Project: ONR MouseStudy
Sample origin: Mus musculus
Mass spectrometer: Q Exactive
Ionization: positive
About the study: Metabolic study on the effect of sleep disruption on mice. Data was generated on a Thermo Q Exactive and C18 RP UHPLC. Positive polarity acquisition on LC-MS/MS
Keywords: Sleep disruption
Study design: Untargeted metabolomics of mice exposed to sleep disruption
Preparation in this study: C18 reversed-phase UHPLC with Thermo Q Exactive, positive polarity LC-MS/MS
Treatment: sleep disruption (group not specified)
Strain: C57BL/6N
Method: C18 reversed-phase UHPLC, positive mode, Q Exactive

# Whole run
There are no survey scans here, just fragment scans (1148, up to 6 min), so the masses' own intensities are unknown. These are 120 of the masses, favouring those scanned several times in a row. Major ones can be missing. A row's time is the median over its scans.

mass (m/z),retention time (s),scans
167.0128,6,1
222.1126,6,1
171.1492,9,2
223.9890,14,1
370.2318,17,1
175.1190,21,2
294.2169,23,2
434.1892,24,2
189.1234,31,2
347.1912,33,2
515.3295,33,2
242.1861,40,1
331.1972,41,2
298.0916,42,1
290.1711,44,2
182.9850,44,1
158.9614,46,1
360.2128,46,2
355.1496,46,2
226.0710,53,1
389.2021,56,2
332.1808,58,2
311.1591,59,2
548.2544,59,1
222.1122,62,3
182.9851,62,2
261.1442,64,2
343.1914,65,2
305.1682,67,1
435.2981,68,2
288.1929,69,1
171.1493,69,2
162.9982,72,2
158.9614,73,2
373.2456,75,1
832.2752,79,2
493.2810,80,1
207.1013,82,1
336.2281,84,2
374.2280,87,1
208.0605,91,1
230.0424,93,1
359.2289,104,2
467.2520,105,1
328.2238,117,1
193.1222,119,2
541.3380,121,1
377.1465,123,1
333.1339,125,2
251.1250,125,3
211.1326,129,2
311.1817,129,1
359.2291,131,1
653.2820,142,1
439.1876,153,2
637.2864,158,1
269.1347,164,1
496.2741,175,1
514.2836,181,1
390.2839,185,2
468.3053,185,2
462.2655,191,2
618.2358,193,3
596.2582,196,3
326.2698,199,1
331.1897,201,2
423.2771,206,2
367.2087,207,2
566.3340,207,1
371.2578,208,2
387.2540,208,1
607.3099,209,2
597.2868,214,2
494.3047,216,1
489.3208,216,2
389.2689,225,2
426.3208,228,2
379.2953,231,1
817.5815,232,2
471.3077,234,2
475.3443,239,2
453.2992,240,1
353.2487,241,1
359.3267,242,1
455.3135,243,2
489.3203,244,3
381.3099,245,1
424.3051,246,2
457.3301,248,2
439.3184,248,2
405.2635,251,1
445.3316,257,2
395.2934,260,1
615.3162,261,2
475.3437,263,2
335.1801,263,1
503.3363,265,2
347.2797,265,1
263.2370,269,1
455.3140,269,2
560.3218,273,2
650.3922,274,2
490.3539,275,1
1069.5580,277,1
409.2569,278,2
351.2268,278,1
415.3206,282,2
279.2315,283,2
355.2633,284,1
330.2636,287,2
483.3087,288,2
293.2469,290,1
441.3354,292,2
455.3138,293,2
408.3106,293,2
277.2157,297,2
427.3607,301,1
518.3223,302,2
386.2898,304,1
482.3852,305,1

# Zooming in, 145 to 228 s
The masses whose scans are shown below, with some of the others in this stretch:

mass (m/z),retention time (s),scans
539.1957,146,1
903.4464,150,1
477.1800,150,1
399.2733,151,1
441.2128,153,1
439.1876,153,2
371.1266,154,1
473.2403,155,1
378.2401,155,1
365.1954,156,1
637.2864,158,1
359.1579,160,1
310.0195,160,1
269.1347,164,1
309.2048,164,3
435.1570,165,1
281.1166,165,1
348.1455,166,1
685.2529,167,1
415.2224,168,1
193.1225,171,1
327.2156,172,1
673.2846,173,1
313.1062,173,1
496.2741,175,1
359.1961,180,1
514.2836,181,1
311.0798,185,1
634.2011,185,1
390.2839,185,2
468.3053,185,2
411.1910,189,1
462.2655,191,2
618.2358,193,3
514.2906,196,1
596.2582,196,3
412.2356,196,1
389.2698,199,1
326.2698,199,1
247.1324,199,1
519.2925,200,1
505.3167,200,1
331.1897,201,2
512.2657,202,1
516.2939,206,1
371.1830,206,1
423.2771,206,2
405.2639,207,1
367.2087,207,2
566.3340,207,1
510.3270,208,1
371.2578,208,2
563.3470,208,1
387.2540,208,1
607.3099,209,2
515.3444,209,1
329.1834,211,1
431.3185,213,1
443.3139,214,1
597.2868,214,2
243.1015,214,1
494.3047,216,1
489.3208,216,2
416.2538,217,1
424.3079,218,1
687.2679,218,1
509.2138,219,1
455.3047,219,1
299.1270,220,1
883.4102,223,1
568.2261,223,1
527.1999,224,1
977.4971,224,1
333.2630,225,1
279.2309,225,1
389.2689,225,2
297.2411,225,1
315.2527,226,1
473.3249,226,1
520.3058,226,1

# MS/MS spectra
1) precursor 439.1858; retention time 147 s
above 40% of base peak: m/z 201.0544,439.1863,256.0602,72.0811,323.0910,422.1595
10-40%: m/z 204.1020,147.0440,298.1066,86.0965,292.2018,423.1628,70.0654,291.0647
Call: Likely formula C24H26N2O6 ([M+H]+, ion C24H27N2O6+). (p = 0.85).
Peak assignments: 70.0654 C4H8N+; 72.0811 C4H10N+; 86.0965 C5H12N+; 147.0440 C9H7O2+; 201.0544 C12H9O3+; 204.1020 C12H14NO2+; 256.0602 C14H10NO4+; 291.0647 C18H11O4+; 298.1066 C17H16NO4+; 323.0910 C19H15O5+; 422.1595 C24H24NO6+ (NH3 lost); 439.1863 C24H27N2O6+ (precursor)

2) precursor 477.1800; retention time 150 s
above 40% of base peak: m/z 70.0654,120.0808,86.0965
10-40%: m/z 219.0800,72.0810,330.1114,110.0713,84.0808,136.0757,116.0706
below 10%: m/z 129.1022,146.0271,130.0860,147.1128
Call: Fragments with one fitting formula: 120.0808 C8H10N+, 116.0706 C5H10NO2+, 86.0965 C5H12N+, 84.0808 C5H10N+, 72.0810 C4H10N+, 70.0654 C4H8N+. No formula scored well. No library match.

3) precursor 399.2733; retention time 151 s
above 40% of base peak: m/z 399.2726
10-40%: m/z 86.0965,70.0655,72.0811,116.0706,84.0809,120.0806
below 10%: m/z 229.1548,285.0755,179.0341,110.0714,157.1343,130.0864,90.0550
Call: Fragments with one fitting formula: 157.1343 C8H17N2O+, 120.0806 C8H10N+, 116.0706 C5H10NO2+, 90.0550 C3H8NO2+, 86.0965 C5H12N+, 84.0809 C5H10N+, 72.0811 C4H10N+, 70.0655 C4H8N+. No formula scored well. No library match.

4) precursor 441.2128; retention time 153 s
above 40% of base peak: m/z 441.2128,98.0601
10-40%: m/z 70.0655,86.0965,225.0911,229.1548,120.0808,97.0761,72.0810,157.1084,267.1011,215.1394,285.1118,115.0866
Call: Likely formula C23H28N4O5 ([M+H]+, ion C23H29N4O5+). (p = 0.75).
Candidates for C23H28N4O5 [M+H]+, with the chance of each: N=C(N)NCCCCNC(=O)C1c2cc(CCC(=O)O)ccc2OC1c1ccc(O)cc1 (in silico) (13%); N=C(N)NCCCCNC(=O)C1C(c2ccc(O)cc2)C(C(=O)O)C1c1ccc(O)cc1 (in silico) (3%); none of these (84%)
Peak assignments: 70.0655 C4H8N+; 72.0810 C4H10N+; 86.0965 C5H12N+; 97.0761 C5H9N2+; 98.0601 C5H8NO+; 115.0866 C5H11N2O+; 120.0808 C8H10N+; 157.1084 C6H13N4O+; 215.1394 C10H19N2O3+; 225.0911 C15H13O2+; 229.1548 C11H21N2O3+; 267.1011 C17H15O3+; 285.1118 C17H17O4+; 441.2128 C23H29N4O5+ (precursor)

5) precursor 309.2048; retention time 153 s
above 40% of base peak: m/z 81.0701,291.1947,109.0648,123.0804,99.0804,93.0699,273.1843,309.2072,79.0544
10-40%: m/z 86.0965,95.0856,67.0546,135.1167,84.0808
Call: Neutral losses: H2O to 291.1947, 2 H2O to 273.1843. Fragments with one fitting formula: 135.1167 C10H15+, 95.0856 C7H11+, 93.0699 C7H9+, 86.0965 C5H12N+, 84.0808 C5H10N+, 81.0701 C6H9+, 79.0544 C6H7+, 67.0546 C5H7+. No formula scored well. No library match.

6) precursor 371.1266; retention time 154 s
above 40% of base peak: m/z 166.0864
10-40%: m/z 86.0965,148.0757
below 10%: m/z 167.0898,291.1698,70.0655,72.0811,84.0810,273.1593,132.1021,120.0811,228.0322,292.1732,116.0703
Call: Fragments with one fitting formula: 86.0965 C5H12N+, 72.0811 C4H10N+, 70.0655 C4H8N+. Ranked ion formulas (unconfirmed): C16H23N2O6S+, score 0.19. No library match.

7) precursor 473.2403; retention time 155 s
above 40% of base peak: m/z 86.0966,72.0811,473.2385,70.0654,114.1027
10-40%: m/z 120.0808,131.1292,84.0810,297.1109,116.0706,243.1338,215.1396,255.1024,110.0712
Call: Likely formula C24H32N4O6 ([M+H]+, ion C24H33N4O6+). A better scan would help confirm this. (p = 0.87).
Peak assignments: 70.0654 C4H8N+; 72.0811 C4H10N+; 84.0810 C5H10N+; 86.0966 C5H12N+; 110.0712 C5H8N3+; 114.1027 C5H12N3+; 116.0706 C5H10NO2+; 120.0808 C8H10N+; 131.1292 C5H15N4+; 215.1396 C10H19N2O3+; 243.1338 C11H19N2O4+; 255.1024 C16H15O3+; 473.2385 C24H33N4O6+ (precursor)

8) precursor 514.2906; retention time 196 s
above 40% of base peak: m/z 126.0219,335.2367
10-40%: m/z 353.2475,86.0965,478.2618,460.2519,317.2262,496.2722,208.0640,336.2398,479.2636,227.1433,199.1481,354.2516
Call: Fragments with one fitting formula: 86.0965 C5H12N+. Ranked ion formulas (unconfirmed): C28H40N3O6+, score 0.08. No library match.

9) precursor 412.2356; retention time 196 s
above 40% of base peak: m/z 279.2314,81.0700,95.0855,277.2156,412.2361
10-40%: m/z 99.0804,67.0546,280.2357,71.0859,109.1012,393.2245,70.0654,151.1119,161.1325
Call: Composition C18H38NO7S+; not identified further. (p = 0.90).
Peak assignments: 67.0546 C5H7+; 71.0859 C5H11+; 81.0700 C6H9+; 95.0855 C7H11+; 99.0804 C6H11O+; 109.1012 C8H13+; 151.1119 C10H15O+; 161.1325 C12H17+; 412.2361 C18H38NO7S+ (precursor)

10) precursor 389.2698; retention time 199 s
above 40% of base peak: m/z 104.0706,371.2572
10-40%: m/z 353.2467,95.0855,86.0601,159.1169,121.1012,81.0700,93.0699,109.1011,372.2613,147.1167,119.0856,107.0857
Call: Ion formula probably C24H37O4+. (p = 0.74).
Peak assignments: 81.0700 C6H9+; 93.0699 C7H9+; 95.0855 C7H11+; 107.0857 C8H11+; 109.1011 C8H13+; 119.0856 C9H11+; 121.1012 C9H13+; 147.1167 C11H15+; 159.1169 C12H15+; 353.2467 C24H33O2+ (2 H2O lost); 371.2572 C24H35O3+ (H2O lost)

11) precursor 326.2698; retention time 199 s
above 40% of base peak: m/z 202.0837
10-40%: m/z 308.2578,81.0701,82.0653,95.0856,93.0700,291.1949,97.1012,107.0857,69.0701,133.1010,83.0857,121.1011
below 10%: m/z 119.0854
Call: Ion formula probably C19H36NO3+. (p = 0.54).
Peak assignments: 69.0701 C5H9+; 81.0701 C6H9+; 82.0653 C5H8N+; 83.0857 C6H11+; 93.0700 C7H9+; 95.0856 C7H11+; 97.1012 C7H13+; 107.0857 C8H11+; 119.0854 C9H11+; 121.1011 C9H13+; 308.2578 C19H34NO2+ (H2O lost)

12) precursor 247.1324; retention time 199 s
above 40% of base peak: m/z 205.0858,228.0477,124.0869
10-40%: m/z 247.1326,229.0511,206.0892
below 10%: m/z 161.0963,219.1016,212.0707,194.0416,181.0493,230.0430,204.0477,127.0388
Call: Composition C15H19O3+; not identified further.

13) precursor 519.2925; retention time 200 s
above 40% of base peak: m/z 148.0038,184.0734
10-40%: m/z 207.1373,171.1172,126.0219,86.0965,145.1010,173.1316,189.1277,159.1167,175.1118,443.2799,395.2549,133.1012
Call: Fragments with one fitting formula: 171.1172 C13H15+, 159.1167 C12H15+, 145.1010 C11H13+, 86.0965 C5H12N+. No formula scored well. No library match.

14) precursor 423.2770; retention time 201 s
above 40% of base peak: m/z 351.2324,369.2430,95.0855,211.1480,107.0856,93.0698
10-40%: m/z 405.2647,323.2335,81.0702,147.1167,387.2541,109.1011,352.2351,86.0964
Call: Fragments with one fitting formula: 147.1167 C11H15+, 109.1011 C8H13+, 107.0856 C8H11+, 95.0855 C7H11+, 93.0698 C7H9+, 86.0964 C5H12N+, 81.0702 C6H9+. Ranked ion formulas (unconfirmed): C25H35N4O2+, score 0.10. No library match.

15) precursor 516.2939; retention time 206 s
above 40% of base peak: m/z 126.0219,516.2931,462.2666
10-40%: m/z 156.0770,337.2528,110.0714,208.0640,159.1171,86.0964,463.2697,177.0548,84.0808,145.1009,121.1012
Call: Fragments with one fitting formula: 159.1171 C12H15+, 145.1009 C11H13+, 121.1012 C9H13+, 86.0964 C5H12N+, 84.0808 C5H10N+. No formula scored well. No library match.

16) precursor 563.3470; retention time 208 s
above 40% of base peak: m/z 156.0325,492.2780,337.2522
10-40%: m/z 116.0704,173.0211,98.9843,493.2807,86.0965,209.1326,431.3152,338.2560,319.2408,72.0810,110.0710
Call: Fragments with one fitting formula: 116.0704 C5H10NO2+, 86.0965 C5H12N+, 72.0810 C4H10N+. No formula scored well. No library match.

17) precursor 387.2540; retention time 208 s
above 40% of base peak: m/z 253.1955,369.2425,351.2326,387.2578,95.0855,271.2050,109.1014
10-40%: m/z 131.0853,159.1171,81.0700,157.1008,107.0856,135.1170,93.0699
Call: Neutral losses: H2O to 369.2425, 2 H2O to 351.2326. Fragments with one fitting formula: 159.1171 C12H15+, 157.1008 C12H13+, 135.1170 C10H15+, 131.0853 C10H11+, 109.1014 C8H13+, 107.0856 C8H11+, 95.0855 C7H11+, 93.0699 C7H9+, 81.0700 C6H9+. No formula scored well. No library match.

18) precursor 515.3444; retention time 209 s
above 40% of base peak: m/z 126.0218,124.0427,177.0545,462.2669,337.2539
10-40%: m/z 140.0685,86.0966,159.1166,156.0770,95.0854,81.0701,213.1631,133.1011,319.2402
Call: Fragments with one fitting formula: 159.1166 C12H15+, 95.0854 C7H11+, 86.0966 C5H12N+, 81.0701 C6H9+. No formula scored well. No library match.

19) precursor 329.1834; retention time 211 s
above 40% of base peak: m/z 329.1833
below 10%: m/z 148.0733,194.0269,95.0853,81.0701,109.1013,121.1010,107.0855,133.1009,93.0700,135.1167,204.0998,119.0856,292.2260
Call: Fragments with one fitting formula: 135.1167 C10H15+, 121.1010 C9H13+, 119.0856 C9H11+, 109.1013 C8H13+, 107.0855 C8H11+, 95.0853 C7H11+, 93.0700 C7H9+, 81.0701 C6H9+. No formula scored well. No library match.

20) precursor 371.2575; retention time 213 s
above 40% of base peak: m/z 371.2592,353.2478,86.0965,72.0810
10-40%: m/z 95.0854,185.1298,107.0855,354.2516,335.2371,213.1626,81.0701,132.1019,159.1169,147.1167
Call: Neutral losses: H2O to 353.2478, 2 H2O to 335.2371. Fragments with one fitting formula: 159.1169 C12H15+, 147.1167 C11H15+, 107.0855 C8H11+, 95.0854 C7H11+, 86.0965 C5H12N+, 81.0701 C6H9+, 72.0810 C4H10N+. No formula scored well. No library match.

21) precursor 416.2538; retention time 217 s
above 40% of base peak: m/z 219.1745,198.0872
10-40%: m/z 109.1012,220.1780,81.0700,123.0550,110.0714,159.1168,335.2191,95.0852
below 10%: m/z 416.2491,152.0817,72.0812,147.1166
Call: Likely formula C23H33N3O4 ([M+H]+, ion C23H34N3O4+). (p = 0.78).
Candidates for C23H33N3O4 [M+H]+, with the chance of each: CC(=O)NC(Cc1cncn1Cc1cc(C(C)(C)C)c(O)c(C(C)(C)C)c1)C(=O)O (in silico) (11%); CC(=O)NC(Cc1cn(Cc2cc(C(C)(C)C)c(O)c(C(C)(C)C)c2)cn1)C(=O)O (in silico) (4%); none of these (85%)
Peak assignments: 72.0812 C4H10N+; 81.0700 C6H9+; 95.0852 C7H11+; 109.1012 C8H13+; 110.0714 C5H8N3+; 123.0550 C6H7N2O+; 147.1166 C11H15+; 152.0817 C7H10N3O+; 159.1168 C12H15+; 198.0872 C8H12N3O3+; 219.1745 C15H23O+; 335.2191 C18H29N3O3+•

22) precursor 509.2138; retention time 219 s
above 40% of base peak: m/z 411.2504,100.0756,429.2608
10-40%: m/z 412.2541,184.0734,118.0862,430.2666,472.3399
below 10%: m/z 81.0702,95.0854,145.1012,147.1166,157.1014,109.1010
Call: Likely formula C24H38O8S ([M+Na]+, ion C24H38NaO8S+). A better scan would help confirm this. (p = 0.79).
Candidates for C24H38O8S [M+Na]+, with the chance of each: CC(CCC(=O)O)C1CCC2C3C(O)CC4CC(OS(=O)(=O)O)CCC4(C)C3CC(=O)C12C (in silico) (9%); CC(CCC(=O)O)C1CCC2C3C(OS(=O)(=O)O)CC4CC(=O)CCC4(C)C3CC(O)C12C (9%); none of these (82%)
Peak assignments: 81.0702 C6H9+; 95.0854 C7H11+; 109.1010 C8H13+; 145.1012 C11H13+; 147.1166 C11H15+; 157.1014 C12H13+; 411.2504 C24H36NaO4+ (H2O4S lost); 429.2608 C24H38NaO5+ (SO3 lost)

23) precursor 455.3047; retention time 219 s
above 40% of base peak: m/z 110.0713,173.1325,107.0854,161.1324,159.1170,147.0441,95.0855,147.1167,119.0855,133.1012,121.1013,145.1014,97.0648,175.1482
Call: Fragments with one fitting formula: 173.1325 C13H17+, 161.1324 C12H17+, 159.1170 C12H15+, 147.1167 C11H15+, 145.1014 C11H13+, 121.1013 C9H13+, 119.0855 C9H11+, 107.0854 C8H11+, 95.0855 C7H11+. No formula scored well. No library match.

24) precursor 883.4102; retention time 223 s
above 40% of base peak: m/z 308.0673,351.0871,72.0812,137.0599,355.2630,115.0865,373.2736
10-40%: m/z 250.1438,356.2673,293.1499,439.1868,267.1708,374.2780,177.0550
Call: Fragments with one fitting formula: 115.0865 C5H11N2O+, 72.0812 C4H10N+. No formula scored well. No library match.

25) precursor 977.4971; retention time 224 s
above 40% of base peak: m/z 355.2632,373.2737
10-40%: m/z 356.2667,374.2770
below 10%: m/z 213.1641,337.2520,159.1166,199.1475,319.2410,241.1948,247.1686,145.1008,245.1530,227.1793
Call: Composition C48H81O16S2+; not identified further. (p = 1.00). Class: Steroids and steroid derivatives.
Candidates for C24H40O8S [2M+H]+, with the chance of each: Cholic acid 3-sulfate, CC(CCC(=O)O)C1CCC2C3C(O)CC4CC(OS(=O)(=O)O)CCC4(C)C3CC(O)C12C (13%); none of these (87%)
Peak assignments: 213.1641 C16H21+; 337.2520 C24H33O+; 355.2632 C24H35O2+; 373.2737 C24H37O3+

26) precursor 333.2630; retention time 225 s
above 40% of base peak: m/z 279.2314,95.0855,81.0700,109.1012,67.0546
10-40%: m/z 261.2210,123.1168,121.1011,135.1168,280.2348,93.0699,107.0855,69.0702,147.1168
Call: Likely formula C18H36O5 ([M+H]+, ion C18H37O5+). (p = 0.97).
Candidates for C18H36O5 [M+H]+, with the chance of each: CCCCCC(O)C(O)CC(O)CCCCCCCCC(=O)O (in silico) (5%); 9,10,13-trihydroxystearic acid, CCCCCC(O)CCC(O)C(O)CCCCCCCC(=O)O (4%); 9,12,13-trihydroxyoctadecanoic acid, CCCCCC(O)C(O)CCC(O)CCCCCCCC(=O)O (in silico) (3%); none of these (88%)
Peak assignments: 67.0546 C5H7+; 69.0702 C5H9+; 81.0700 C6H9+; 93.0699 C7H9+; 95.0855 C7H11+; 107.0855 C8H11+; 109.1012 C8H13+; 121.1011 C9H13+; 123.1168 C9H15+; 135.1168 C10H15+; 147.1168 C11H15+; 261.2210 C18H29O+; 279.2314 C18H31O2+ (3 H2O lost)

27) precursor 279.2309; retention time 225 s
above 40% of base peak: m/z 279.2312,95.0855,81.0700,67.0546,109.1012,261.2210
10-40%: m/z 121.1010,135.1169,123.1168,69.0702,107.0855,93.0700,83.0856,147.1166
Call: Composition C18H31O2+; not identified further. (p = 1.00).
Peak assignments: 67.0546 C5H7+; 69.0702 C5H9+; 81.0700 C6H9+; 83.0856 C6H11+; 93.0700 C7H9+; 95.0855 C7H11+; 107.0855 C8H11+; 109.1012 C8H13+; 121.1010 C9H13+; 123.1168 C9H15+; 135.1169 C10H15+; 147.1166 C11H15+; 261.2210 C18H29O+ (H2O lost); 279.2312 C18H31O2+ (precursor)

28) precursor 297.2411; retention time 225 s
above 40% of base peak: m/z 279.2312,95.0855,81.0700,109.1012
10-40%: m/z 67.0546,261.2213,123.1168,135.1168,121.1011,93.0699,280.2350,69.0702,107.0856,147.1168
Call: Elutes with scan 26, and the two masses fit one molecule, C18H36O5, as [M+H]+ there and [M+H-2H2O]+ here. That would make the ion C18H33O3+.
Peak assignments: 67.0546 C5H7+; 69.0702 C5H9+; 81.0700 C6H9+; 93.0699 C7H9+; 95.0855 C7H11+; 107.0856 C8H11+; 109.1012 C8H13+; 121.1011 C9H13+; 123.1168 C9H15+; 135.1168 C10H15+; 147.1168 C11H15+; 261.2213 C18H29O+ (2 H2O lost); 279.2312 C18H31O2+ (H2O lost)

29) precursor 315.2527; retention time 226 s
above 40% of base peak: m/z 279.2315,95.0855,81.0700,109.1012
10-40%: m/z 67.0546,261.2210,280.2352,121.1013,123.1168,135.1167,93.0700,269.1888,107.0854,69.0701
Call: Appears at about the same time as scan 26, and the two masses fit one molecule, C18H36O5, as [M+H]+ there and [M+H-H2O]+ here. The ion is then C18H35O4+.
Candidates for C18H34O4 [M+H]+, with the chance of each: 18-hydroxy-(9,10)-epoxy-octadecanoate, O=C(O)CCCCCCCC1OC1CCCCCCCCO (10%); none of these (90%)
Peak assignments: 67.0546 C5H7+; 69.0701 C5H9+; 81.0700 C6H9+; 93.0700 C7H9+; 95.0855 C7H11+; 107.0854 C8H11+; 109.1012 C8H13+; 121.1013 C9H13+; 123.1168 C9H15+; 135.1167 C10H15+; 261.2210 C18H29O+ (3 H2O lost); 279.2315 C18H31O2+ (2 H2O lost)

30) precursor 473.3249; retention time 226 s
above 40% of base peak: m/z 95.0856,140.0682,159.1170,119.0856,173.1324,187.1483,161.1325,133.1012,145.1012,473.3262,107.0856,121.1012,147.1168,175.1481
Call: Ion formula probably C29H45O5+. (p = 0.78).
Peak assignments: 95.0856 C7H11+; 107.0856 C8H11+; 119.0856 C9H11+; 121.1012 C9H13+; 145.1012 C11H13+; 147.1168 C11H15+; 159.1170 C12H15+; 161.1325 C12H17+; 173.1324 C13H17+; 175.1481 C13H19+; 187.1483 C14H19+; 473.3262 C29H45O5+ (precursor)

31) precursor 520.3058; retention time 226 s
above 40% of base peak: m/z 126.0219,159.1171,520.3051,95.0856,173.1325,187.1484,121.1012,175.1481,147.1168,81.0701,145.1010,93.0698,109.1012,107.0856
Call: Level 3: related to the [M+H-2H2O]+ ion of (((7a,12b)-7,12-dihydroxy-24-oxocholan-24-yl)amino)ethanesulfonic acid, CC(CCC(=O)NCCS(=O)(=O)O)C1CCC2C3C(O)CC4CCCCC4(C)C3CC(O)C12C, with +C3H4O (+56.0262 Da). Ion formula C29H46NO5S+. The formula is firmer than the structure.
Peak assignments: 81.0701 C6H9+; 93.0698 C7H9+; 95.0856 C7H11+; 107.0856 C8H11+; 109.1012 C8H13+; 121.1012 C9H13+; 126.0219 C2H8NO3S+; 145.1010 C11H13+; 147.1168 C11H15+; 159.1171 C12H15+; 173.1325 C13H17+; 175.1481 C13H19+; 187.1484 C14H19+; 520.3051 C29H46NO5S+ (precursor)

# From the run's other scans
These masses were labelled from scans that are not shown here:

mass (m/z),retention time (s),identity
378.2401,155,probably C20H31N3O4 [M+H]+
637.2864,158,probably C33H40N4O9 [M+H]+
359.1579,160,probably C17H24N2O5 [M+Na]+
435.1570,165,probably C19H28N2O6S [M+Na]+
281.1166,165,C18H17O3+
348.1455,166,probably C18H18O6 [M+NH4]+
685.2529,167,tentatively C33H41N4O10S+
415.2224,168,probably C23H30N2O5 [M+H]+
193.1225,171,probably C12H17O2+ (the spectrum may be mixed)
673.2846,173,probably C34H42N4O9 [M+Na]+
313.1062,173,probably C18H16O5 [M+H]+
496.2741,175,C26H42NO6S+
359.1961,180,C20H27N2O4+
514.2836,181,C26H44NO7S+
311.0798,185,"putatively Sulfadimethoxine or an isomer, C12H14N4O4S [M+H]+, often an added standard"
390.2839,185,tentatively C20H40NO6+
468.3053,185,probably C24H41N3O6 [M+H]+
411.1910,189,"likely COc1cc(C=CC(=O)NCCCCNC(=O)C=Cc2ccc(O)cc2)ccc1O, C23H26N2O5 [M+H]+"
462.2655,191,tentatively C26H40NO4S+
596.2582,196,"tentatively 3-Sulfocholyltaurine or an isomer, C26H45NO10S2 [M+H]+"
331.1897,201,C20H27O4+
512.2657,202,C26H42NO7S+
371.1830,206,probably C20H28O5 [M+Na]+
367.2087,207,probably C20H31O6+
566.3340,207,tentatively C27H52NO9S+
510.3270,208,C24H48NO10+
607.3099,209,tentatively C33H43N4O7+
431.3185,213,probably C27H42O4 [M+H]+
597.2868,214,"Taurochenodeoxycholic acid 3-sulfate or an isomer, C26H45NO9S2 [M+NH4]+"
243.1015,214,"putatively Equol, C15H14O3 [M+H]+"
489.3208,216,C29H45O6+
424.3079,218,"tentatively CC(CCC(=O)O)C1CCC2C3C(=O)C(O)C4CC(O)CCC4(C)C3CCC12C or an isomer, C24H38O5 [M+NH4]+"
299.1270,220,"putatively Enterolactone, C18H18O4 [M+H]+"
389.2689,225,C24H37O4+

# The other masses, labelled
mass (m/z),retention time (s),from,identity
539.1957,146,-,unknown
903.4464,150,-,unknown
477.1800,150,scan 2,unknown
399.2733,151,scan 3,unknown
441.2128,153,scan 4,probably C23H28N4O5 [M+H]+
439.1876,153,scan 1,probably C24H26N2O6 [M+H]+
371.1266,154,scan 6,unknown
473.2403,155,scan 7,probably C24H32N4O6 [M+H]+
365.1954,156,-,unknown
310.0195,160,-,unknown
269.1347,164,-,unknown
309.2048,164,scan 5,unknown
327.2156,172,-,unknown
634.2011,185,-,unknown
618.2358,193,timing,probably [M+Na]+ of the molecule that gives 596.2582 (tentatively 3-Sulfocholyltaurine or an isomer)
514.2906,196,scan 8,unknown
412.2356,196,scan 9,C18H38NO7S+
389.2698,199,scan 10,tentatively C24H37O4+
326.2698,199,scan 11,tentatively C19H36NO3+
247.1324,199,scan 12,probably C15H19O3+
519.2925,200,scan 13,unknown
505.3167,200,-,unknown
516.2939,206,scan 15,unknown
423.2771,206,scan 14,unknown
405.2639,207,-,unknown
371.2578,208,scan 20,unknown
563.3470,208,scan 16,unknown
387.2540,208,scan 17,unknown
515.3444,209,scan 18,unknown
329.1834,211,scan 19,unknown
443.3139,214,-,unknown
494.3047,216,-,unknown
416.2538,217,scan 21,probably C23H33N3O4 [M+H]+
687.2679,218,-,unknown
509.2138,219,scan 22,probably C24H38O8S [M+Na]+
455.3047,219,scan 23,unknown
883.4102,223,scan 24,unknown
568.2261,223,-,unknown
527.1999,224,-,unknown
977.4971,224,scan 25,C48H81O16S2+
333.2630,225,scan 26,probably C18H36O5 [M+H]+
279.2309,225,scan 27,C18H31O2+
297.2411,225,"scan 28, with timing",probably [M+H-2H2O]+ of the molecule that gives 333.2630 (C18H36O5)
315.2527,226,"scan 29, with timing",probably [M+H-H2O]+ of the molecule that gives 333.2630 (C18H36O5)
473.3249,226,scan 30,tentatively C29H45O5+
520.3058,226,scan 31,C29H46NO5S+

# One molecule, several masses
- At 196 s, 2 masses probably come from one molecule, tentatively 3-Sulfocholyltaurine or an isomer (C26H45NO10S2): 596.2582 [M+H]+ and 618.2358 [M+Na]+.
- At 225 s, 3 masses probably come from one molecule, C18H36O5: 333.2630 [M+H]+, 315.2527 [M+H-H2O]+ and 297.2411 [M+H-2H2O]+.